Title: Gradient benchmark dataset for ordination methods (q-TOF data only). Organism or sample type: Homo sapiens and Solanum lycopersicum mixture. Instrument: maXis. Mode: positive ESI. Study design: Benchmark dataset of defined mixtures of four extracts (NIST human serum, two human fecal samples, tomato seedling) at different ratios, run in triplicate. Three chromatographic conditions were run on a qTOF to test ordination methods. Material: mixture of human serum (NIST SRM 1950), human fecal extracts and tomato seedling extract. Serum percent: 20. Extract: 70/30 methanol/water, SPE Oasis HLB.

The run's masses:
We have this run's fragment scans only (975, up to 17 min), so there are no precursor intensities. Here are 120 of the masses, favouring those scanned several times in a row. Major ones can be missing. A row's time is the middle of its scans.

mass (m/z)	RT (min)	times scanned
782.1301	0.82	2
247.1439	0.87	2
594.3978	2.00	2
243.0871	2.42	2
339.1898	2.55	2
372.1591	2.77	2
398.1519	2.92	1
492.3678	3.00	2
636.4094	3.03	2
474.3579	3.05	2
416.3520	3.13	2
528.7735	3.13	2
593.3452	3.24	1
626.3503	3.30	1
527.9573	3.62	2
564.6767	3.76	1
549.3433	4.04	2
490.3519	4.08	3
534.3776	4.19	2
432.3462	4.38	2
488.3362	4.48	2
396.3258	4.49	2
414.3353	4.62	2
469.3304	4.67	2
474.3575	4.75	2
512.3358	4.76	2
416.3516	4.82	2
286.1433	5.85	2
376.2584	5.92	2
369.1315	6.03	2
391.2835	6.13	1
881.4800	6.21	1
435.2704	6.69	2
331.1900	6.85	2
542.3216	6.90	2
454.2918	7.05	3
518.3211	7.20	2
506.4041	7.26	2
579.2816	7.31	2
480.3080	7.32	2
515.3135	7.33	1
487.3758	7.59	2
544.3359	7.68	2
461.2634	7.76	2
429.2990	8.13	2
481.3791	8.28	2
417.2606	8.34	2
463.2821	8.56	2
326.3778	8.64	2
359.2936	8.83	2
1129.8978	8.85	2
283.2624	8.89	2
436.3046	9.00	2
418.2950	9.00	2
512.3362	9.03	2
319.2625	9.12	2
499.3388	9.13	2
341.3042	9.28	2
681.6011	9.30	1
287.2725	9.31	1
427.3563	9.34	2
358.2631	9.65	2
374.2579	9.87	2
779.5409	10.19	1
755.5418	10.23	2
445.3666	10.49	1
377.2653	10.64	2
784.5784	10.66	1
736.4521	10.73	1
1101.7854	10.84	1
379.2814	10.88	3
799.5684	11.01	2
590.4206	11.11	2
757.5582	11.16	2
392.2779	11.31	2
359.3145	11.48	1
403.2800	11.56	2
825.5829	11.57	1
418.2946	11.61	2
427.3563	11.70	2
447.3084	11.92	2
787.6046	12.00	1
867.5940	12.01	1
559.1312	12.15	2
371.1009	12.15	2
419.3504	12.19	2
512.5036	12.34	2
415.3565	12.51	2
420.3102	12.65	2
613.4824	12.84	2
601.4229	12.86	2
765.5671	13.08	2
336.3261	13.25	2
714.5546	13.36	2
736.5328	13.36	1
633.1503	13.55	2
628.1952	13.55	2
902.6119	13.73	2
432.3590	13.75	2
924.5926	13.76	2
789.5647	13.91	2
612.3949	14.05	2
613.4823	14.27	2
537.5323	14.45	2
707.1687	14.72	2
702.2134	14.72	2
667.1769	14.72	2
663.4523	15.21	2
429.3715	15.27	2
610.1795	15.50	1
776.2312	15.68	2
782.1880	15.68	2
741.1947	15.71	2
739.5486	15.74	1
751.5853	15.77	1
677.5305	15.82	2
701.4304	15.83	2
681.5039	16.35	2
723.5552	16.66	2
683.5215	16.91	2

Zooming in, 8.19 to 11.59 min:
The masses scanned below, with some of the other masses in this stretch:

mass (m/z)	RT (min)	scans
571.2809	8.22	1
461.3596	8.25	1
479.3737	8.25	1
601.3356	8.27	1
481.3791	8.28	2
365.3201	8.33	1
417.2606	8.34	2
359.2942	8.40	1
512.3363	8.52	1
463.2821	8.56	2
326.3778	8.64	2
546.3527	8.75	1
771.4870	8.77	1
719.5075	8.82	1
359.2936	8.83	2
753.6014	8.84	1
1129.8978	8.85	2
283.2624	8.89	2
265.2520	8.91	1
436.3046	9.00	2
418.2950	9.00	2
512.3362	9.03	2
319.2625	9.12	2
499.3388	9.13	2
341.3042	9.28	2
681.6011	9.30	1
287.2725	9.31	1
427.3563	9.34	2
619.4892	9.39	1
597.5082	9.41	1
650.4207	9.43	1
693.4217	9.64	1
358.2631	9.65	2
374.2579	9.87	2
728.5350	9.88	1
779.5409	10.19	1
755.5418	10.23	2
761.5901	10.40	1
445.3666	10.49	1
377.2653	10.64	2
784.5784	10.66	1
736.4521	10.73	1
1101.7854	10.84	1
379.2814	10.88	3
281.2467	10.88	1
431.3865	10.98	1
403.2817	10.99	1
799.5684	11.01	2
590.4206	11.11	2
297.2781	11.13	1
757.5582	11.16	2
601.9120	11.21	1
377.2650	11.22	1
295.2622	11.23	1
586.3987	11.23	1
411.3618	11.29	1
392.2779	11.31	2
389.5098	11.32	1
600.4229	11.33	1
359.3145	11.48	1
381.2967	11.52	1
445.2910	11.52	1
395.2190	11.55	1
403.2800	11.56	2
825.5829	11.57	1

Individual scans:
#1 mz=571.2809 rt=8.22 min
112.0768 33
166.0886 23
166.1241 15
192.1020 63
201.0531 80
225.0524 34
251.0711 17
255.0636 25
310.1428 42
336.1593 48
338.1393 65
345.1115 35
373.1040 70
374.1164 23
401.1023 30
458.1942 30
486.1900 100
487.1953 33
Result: [M+H]+ of C34H38N2O6; a weak lead is O=C(C1C=CC(c2ccc3c(c2)OCO3)C(C=Cc2ccc3c(c2)OCO3)C1C(=O)N1CCCCC1)N1CCCCC1 or something close to it. Likely class: Benzodioxoles.
Structure candidates for C34H38N2O6 [M+H]+, most likely first: O=C(C1C=CC(c2ccc3c(c2)OCO3)C(C=Cc2ccc3c(c2)OCO3)C1C(=O)N1CCCCC1)N1CCCCC1: 0.15; O=C(C1C=CC(c2ccc3c(c2)OCO3)C(C(=O)N2CCCCC2)C1C=Cc1ccc2c(c1)OCO2)N1CCCCC1: 0.13; Pipercyclobutanamide A(rel), O=C(C=CC1C(C=Cc2ccc3c(c2)OCO3)C(C(=O)N2CCCCC2)C1c1ccc2c(c1)OCO2)N1CCCCC1: 0.05; O=C(C=CC1C(c2ccc3c(c2)OCO3)C=CC(C(=O)N2CCCCC2)C1c1ccc2c(c1)OCO2)N1CCCCC1: 0.05; O=C(C1C(C=Cc2ccc3c(c2)OCO3)C(C=Cc2ccc3c(c2)OCO3)C1C(=O)N1CCCCC1)N1CCCCC1: 0.03; none of these: 0.59
Peaks: 486.1900 C29H28NO6+ loss of C5H11N; 458.1942 C28H28NO5+ loss of C6H11NO; 401.1023 C24H17O6+ loss of C10H22N2; 373.1040 C23H17O5+ loss of C11H22N2O; 345.1115 C22H17O4+; 338.1393 C20H20NO4+; 336.1593 C21H22NO3+; 310.1428 C19H20NO3+; 255.0636 C15H11O4+; 251.0711 C16H11O3+; 201.0531 C12H9O3+; 192.1020 C11H14NO2+

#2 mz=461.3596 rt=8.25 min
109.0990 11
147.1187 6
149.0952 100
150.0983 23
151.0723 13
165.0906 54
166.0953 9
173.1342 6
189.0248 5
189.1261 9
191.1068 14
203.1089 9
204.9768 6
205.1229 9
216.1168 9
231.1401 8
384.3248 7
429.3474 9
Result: Best ion formula, uncertain: C29H49O4+. This scan alone may not settle the call.
Peaks: 205.1229 C13H17O2+; 191.1068 C12H15O2+; 189.1261 C13H17O+; 165.0906 C10H13O2+; 149.0952 C10H13O+

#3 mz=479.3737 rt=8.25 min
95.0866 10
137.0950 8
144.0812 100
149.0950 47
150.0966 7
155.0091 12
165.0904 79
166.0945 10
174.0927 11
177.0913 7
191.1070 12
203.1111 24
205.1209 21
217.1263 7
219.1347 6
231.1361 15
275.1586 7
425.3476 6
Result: Likely formula C29H50O5 ([M+H]+, ion C29H51O5+).
Peaks: 231.1361 C15H19O2+; 205.1209 C13H17O2+; 191.1070 C12H15O2+; 177.0913 C11H13O2+; 165.0904 C10H13O2+; 149.0950 C10H13O+; 137.0950 C9H13O+

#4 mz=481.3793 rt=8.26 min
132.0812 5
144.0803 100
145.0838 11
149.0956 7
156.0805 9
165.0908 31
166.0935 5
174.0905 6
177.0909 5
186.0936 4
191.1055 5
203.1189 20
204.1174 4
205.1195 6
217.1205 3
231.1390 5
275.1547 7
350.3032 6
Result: Best ion formula, uncertain: C29H51O5+. What was isolated is the M+2 isotope of that ion.

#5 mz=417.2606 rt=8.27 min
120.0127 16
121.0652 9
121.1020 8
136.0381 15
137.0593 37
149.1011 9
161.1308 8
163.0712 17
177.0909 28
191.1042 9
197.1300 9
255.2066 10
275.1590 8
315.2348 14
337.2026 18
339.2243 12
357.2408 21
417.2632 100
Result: Neutral losses: C2H4O2 to 357.2408, C6H10O5 to 255.2066. Fragments with one fitting formula: 121.0652 C8H9O+.

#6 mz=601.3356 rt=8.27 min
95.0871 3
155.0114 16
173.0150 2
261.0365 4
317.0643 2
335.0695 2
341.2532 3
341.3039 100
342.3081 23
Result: Likely the lipid LPI 18:0 (C27H53O12P, [M+H]+). This scan alone may not settle the call.
Peaks: 341.3039 C21H41O3+; 261.0365 C6H14O9P+

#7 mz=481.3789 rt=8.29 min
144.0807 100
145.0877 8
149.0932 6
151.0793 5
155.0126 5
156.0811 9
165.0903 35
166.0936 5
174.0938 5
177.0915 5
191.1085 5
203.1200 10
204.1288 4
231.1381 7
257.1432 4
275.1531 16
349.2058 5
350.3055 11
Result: Best ion formula, uncertain: C31H49N2O2+.
Peaks: 350.3055 C22H40NO2+ loss of C9H9N; 231.1381 C15H19O2+; 177.0915 C11H13O2+; 165.0903 C10H13O2+; 156.0811 C11H10N+; 144.0807 C10H10N+

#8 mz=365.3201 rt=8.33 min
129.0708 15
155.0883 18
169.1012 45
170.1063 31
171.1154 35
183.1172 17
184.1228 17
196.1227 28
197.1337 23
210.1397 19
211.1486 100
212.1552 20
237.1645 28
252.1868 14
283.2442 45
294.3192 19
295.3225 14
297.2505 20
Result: Fragments with one fitting formula: 169.1012 C13H13+.

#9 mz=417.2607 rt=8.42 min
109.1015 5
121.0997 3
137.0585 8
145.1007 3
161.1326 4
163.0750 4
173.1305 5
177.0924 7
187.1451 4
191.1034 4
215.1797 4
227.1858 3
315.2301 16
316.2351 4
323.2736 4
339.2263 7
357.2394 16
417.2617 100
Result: Best ion formula, uncertain: C23H38NaO5+.
Peaks: 417.2617 precursor; 357.2394 C21H34NaO3+ loss of C2H4O2; 215.1797 C16H23+; 191.1034 C10H16NaO2+; 163.0750 C10H11O2+; 161.1326 C12H17+; 145.1007 C11H13+; 137.0585 C8H9O2+; 109.1015 C8H13+

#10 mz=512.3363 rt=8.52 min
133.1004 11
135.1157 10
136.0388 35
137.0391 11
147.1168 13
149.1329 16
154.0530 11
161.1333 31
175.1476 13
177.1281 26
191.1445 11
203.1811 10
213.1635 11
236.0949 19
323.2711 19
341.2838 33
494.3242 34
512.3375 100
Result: Best ion formula, uncertain: C31H46NO5+.
Structure candidates for C31H45NO5 [M+H]+, most likely first: CC(CCC(=O)Nc1ccc2c(c1)OCO2)C1CCC2C3C(O)CC4CC(O)CCC4(C)C3CCC12C: 0.14; CC(CCC(=O)Nc1ccc(O)c(C(=O)O)c1)C1CCC2C3C(O)CC4CCCCC4(C)C3CCC12C: 0.06; CC(CCC(=O)OCc1ccc([N+](=O)[O-])cc1)C1CCC2C3CCC4CC(O)CCC4(C)C3CCC12C: 0.05; none of these: 0.75
Peaks: 512.3375 precursor; 494.3242 C31H44NO4+ loss of H2O; 341.2838 C24H37O+ loss of C7H9NO4; 323.2711 C24H35+ loss of C7H11NO5; 213.1635 C16H21+; 175.1476 C13H19+; 149.1329 C11H17+; 147.1168 C11H15+; 136.0388 C7H6NO2+; 135.1157 C10H15+; 133.1004 C10H13+

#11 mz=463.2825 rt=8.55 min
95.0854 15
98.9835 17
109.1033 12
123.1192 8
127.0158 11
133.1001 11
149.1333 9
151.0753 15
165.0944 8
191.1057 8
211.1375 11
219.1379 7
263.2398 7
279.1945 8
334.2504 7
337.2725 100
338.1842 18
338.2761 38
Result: Likely CCCCCC=CCC=CCCCCCCCC(=O)OCC(O)COP(=O)(O)OCC or a close isomer (C23H43O7P, [M+H]+).
Peaks: 337.2725 C21H37O3+ loss of C2H7O4P; 279.1945 C17H27O3+; 219.1379 C14H19O2+; 191.1057 C12H15O2+; 151.0753 C9H11O2+; 133.1001 C10H13+; 127.0158 C2H8O4P+; 98.9835 H4O4P+; 95.0854 C7H11+

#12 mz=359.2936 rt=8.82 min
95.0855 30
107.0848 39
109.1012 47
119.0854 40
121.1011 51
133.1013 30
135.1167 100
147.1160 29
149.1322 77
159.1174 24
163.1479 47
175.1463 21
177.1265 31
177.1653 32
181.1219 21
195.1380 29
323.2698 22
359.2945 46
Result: [M+H-H2O]+ of C24H40O3; best candidate, uncertain: Lithocholic acid, CC(CCC(=O)O)C1CCC2C3CCC4CC(O)CCC4(C)C3CCC12C.
Structure candidates for C24H40O3 [M+H-H2O]+, most likely first: Lithocholic acid, CC(CCC(=O)O)C1CCC2C3CCC4CC(O)CCC4(C)C3CCC12C: 0.58; CC(CCC(=O)O)C1CCC2C3CCC4CCCC(O)C4(C)C3CCC12C: 0.04; 7alpha-Hydroxy-5beta-cholan-24-oic Acid, CC(CCC(=O)O)C1CCC2C3C(O)CC4CCCCC4(C)C3CCC12C: 0.03; none of these: 0.35
Peaks: 359.2945 precursor; 195.1380 C12H19O2+ loss of C12H20; 181.1219 C11H17O2+ loss of C13H22; 177.1265 C12H17O+ loss of C12H22O; 163.1479 C12H19+ loss of C12H20O2; 149.1322 C11H17+; 147.1160 C11H15+; 135.1167 C10H15+; 133.1013 C10H13+; 121.1011 C9H13+; 119.0854 C9H11+; 109.1012 C8H13+; 107.0848 C8H11+; 95.0855 C7H11+

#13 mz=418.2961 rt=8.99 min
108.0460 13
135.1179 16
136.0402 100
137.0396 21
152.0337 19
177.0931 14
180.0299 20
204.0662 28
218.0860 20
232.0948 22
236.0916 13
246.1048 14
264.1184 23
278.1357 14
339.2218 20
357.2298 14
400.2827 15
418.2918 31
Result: Composition C25H40NO4+; not identified further. This scan alone may not settle the call.

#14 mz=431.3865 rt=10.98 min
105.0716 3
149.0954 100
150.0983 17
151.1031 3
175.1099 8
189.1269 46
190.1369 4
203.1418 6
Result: [M+H]+ of C29H50O2; a weak lead is alpha-Tocopherol, Cc1c(C)c2c(c(C)c1O)CCC(C)(CCCC(C)CCCC(C)CCCC(C)C)O2 or something close to it.
Structure candidates for C29H50O2 [M+H]+, most likely first: alpha-Tocopherol, Cc1c(C)c2c(c(C)c1O)CCC(C)(CCCC(C)CCCC(C)CCCC(C)C)O2: 0.06; Cc1cc(C)c2c(c1C)OC(C)(CCCC(C)CCCC(C)CCCC(C)C)C(O)C2: 0.06; Cc1cc(C)c2c(c1C)OC(C)(CCCC(C)CCCC(C)CCCC(C)CO)CC2 (in silico): 0.06; Cc1c(C)c2c(c(C)c1O)CC(C)(CCCC(C)CCCC(C)CCCC(C)C)OC2: 0.04; none of these: 0.78
Peaks: 203.1418 C14H19O+; 189.1269 C13H17O+; 149.0954 C10H13O+

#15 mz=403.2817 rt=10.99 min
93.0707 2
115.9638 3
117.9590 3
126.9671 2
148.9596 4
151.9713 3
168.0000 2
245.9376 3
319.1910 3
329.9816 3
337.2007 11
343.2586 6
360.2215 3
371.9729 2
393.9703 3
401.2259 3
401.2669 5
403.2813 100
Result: Composition C23H40NaO4+; not identified further. Another ion of the same compound would help confirm this.

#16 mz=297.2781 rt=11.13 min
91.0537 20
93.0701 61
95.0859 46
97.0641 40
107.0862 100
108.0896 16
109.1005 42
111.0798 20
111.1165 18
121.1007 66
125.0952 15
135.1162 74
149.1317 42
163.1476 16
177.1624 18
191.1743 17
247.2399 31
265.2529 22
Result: Likely formula C19H36O2 ([M+H]+, ion C19H37O2+).
Peaks: 265.2529 C18H33O+ loss of CH4O; 247.2399 C18H31+; 163.1476 C12H19+; 149.1317 C11H17+; 135.1162 C10H15+; 125.0952 C8H13O+ loss of C11H24O; 121.1007 C9H13+; 111.1165 C8H15+ loss of C11H22O2; 111.0798 C7H11O+ loss of C12H26O; 109.1005 C8H13+ loss of C11H24O2; 107.0862 C8H11+; 97.0641 C6H9O+; 95.0859 C7H11+; 93.0701 C7H9+; 91.0537 C7H7+

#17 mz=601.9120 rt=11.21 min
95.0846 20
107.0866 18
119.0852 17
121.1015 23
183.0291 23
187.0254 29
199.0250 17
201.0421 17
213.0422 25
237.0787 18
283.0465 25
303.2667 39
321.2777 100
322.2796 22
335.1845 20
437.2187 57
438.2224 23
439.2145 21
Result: Fragments with one fitting formula: 121.1015 C9H13+, 119.0852 C9H11+, 95.0846 C7H11+.

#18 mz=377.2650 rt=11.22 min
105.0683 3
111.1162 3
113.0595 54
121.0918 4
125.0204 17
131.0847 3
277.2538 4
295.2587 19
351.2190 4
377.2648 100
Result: Best ion formula, uncertain: C21H38NaO4+.
Structure candidates for C21H38O4 [M+Na]+, most likely first: CCCCCCC=CCCCCCCCC(=O)CC(O)COC(C)=O (in silico): 0.13; none of these: 0.87
Peaks: 377.2648 precursor; 295.2587 C17H36NaO2+ loss of C4H2O2; 131.0847 C10H11+; 125.0204 C4H6NaO3+; 113.0595 C6H9O2+; 111.1162 C8H15+

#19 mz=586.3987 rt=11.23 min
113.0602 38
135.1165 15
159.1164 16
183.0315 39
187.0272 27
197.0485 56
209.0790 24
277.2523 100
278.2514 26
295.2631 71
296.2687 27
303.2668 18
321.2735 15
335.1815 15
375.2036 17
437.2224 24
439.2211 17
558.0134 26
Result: Fragments with one fitting formula: 159.1164 C12H15+, 135.1165 C10H15+, 113.0602 C6H9O2+.

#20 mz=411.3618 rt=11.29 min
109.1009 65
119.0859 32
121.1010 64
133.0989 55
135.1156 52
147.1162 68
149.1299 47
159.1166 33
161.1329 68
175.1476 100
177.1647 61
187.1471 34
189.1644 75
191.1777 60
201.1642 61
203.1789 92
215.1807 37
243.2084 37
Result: Likely formula C29H46O ([M+H]+, ion C29H47O+).
Structure candidates for C29H46O [M+H]+, most likely first: CC1(C)CCC2CCC3(C)C(=CCC4C5(C)CCC(=O)C(C)(C)C5CCC43C)C2C1: 0.26; CC1CCC2(C)CCC3(C)C(=CCC4C5(C)CCC(=O)C(C)C5CCC43C)C2C1C: 0.03; none of these: 0.71
Peaks: 203.1789 C15H23+; 201.1642 C15H21+; 189.1644 C14H21+; 187.1471 C14H19+; 175.1476 C13H19+; 161.1329 C12H17+; 159.1166 C12H15+; 147.1162 C11H15+; 135.1156 C10H15+; 121.1010 C9H13+; 119.0859 C9H11+; 109.1009 C8H13+

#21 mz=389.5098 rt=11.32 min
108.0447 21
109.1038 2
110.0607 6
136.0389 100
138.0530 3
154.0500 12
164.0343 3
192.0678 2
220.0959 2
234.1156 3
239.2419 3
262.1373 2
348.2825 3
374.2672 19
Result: Fragments with one fitting formula: 154.0500 C7H8NO3+, 110.0607 C6H8NO+, 108.0447 C6H6NO+.

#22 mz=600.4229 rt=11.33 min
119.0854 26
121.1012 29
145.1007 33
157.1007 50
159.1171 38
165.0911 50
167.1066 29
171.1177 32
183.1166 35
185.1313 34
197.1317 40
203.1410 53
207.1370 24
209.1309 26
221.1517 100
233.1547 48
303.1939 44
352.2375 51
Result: Fragments with one fitting formula: 159.1171 C12H15+, 157.1007 C12H13+, 145.1007 C11H13+, 121.1012 C9H13+, 119.0854 C9H11+.

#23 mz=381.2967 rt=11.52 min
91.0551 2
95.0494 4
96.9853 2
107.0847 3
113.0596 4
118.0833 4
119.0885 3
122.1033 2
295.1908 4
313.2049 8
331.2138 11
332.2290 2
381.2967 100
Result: Composition C21H42NaO4+; not identified further. Another ion of the same compound would help confirm this.

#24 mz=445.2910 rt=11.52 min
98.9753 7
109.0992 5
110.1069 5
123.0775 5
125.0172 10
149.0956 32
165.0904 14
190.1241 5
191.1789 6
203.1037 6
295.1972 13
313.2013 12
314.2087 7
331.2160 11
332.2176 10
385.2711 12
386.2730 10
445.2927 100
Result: Neutral losses: C2H4O2 to 385.2711.

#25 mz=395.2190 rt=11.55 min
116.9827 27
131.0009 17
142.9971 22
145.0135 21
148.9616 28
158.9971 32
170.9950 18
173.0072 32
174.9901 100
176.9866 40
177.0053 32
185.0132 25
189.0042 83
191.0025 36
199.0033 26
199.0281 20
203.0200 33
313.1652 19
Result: Fragments with one fitting formula: 145.0135 C5H5O5+, 142.9971 C5H3O5+.

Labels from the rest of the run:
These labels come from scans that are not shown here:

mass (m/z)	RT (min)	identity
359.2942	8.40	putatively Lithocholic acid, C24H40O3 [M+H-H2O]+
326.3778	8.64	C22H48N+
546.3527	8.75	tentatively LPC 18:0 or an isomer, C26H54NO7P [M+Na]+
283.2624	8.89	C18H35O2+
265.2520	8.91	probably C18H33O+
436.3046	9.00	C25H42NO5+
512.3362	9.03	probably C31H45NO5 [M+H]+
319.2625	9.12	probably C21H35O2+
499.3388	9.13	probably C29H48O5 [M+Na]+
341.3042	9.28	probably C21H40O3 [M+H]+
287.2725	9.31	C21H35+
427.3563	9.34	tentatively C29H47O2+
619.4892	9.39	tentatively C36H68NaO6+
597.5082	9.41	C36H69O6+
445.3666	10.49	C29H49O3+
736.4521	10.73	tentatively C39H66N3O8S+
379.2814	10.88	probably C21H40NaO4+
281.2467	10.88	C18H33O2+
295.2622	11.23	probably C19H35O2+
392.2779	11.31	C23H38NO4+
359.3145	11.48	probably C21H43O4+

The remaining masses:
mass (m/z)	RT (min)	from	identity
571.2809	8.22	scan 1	tentatively O=C(C1C=CC(c2ccc3c(c2)OCO3)C(C=Cc2ccc3c(c2)OCO3)C1C(=O)N1CCCCC1)N1CCCCC1 or an isomer, C34H38N2O6 [M+H]+
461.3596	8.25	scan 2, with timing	probably [M+H-H2O]+ of the molecule that gives 479.3737 (C29H50O5)
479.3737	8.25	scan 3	probably C29H50O5 [M+H]+
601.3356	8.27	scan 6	likely LPI 18:0, C27H53O12P [M+H]+
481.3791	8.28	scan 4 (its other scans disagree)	perhaps an isotope peak of C29H51O5+
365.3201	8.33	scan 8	unlabelled
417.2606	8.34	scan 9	tentatively C23H38NaO5+
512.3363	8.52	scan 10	tentatively C31H46NO5+
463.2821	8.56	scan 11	likely CCCCCC=CCC=CCCCCCCCC(=O)OCC(O)COP(=O)(O)OCC or an isomer, C23H43O7P [M+H]+
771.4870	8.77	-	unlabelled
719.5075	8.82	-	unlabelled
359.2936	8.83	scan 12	tentatively Lithocholic acid, C24H40O3 [M+H-H2O]+
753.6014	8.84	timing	probably [2M+H]+ of the molecule that gives 359.2936 (tentatively Lithocholic acid)
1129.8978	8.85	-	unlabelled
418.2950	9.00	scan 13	probably C25H40NO4+
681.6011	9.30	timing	probably [2M+H]+ of the molecule that gives 341.3042 (C21H40O3)
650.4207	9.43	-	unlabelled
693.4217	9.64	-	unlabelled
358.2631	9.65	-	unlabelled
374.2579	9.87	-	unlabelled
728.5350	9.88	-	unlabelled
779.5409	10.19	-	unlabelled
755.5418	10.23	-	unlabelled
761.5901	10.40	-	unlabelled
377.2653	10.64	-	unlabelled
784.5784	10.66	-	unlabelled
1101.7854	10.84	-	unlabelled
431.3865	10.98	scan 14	tentatively alpha-Tocopherol or an isomer, C29H50O2 [M+H]+
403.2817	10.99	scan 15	probably C23H40NaO4+
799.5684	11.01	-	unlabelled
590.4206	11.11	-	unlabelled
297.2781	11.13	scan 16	probably C19H36O2 [M+H]+
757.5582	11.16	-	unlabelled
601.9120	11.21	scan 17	unlabelled
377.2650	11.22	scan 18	tentatively C21H38NaO4+
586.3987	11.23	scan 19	unlabelled
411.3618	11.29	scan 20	probably C29H46O [M+H]+
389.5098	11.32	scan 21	unlabelled
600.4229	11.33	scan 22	unlabelled
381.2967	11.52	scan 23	probably C21H42NaO4+
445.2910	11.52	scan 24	unlabelled
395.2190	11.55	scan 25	unlabelled
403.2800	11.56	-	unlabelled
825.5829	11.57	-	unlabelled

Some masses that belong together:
- At 8.25 min, 2 masses probably come from one molecule, C29H50O5: 479.3737 [M+H]+ and 461.3596 [M+H-H2O]+.
- At 8.83 min, 2 masses probably come from one molecule, tentatively Lithocholic acid (C24H40O3): 359.2936 [M+H-H2O]+ and 753.6014 [2M+H]+.
- At 9.28 min, 2 masses probably come from one molecule, C21H40O3: 341.3042 [M+H]+ and 681.6011 [2M+H]+.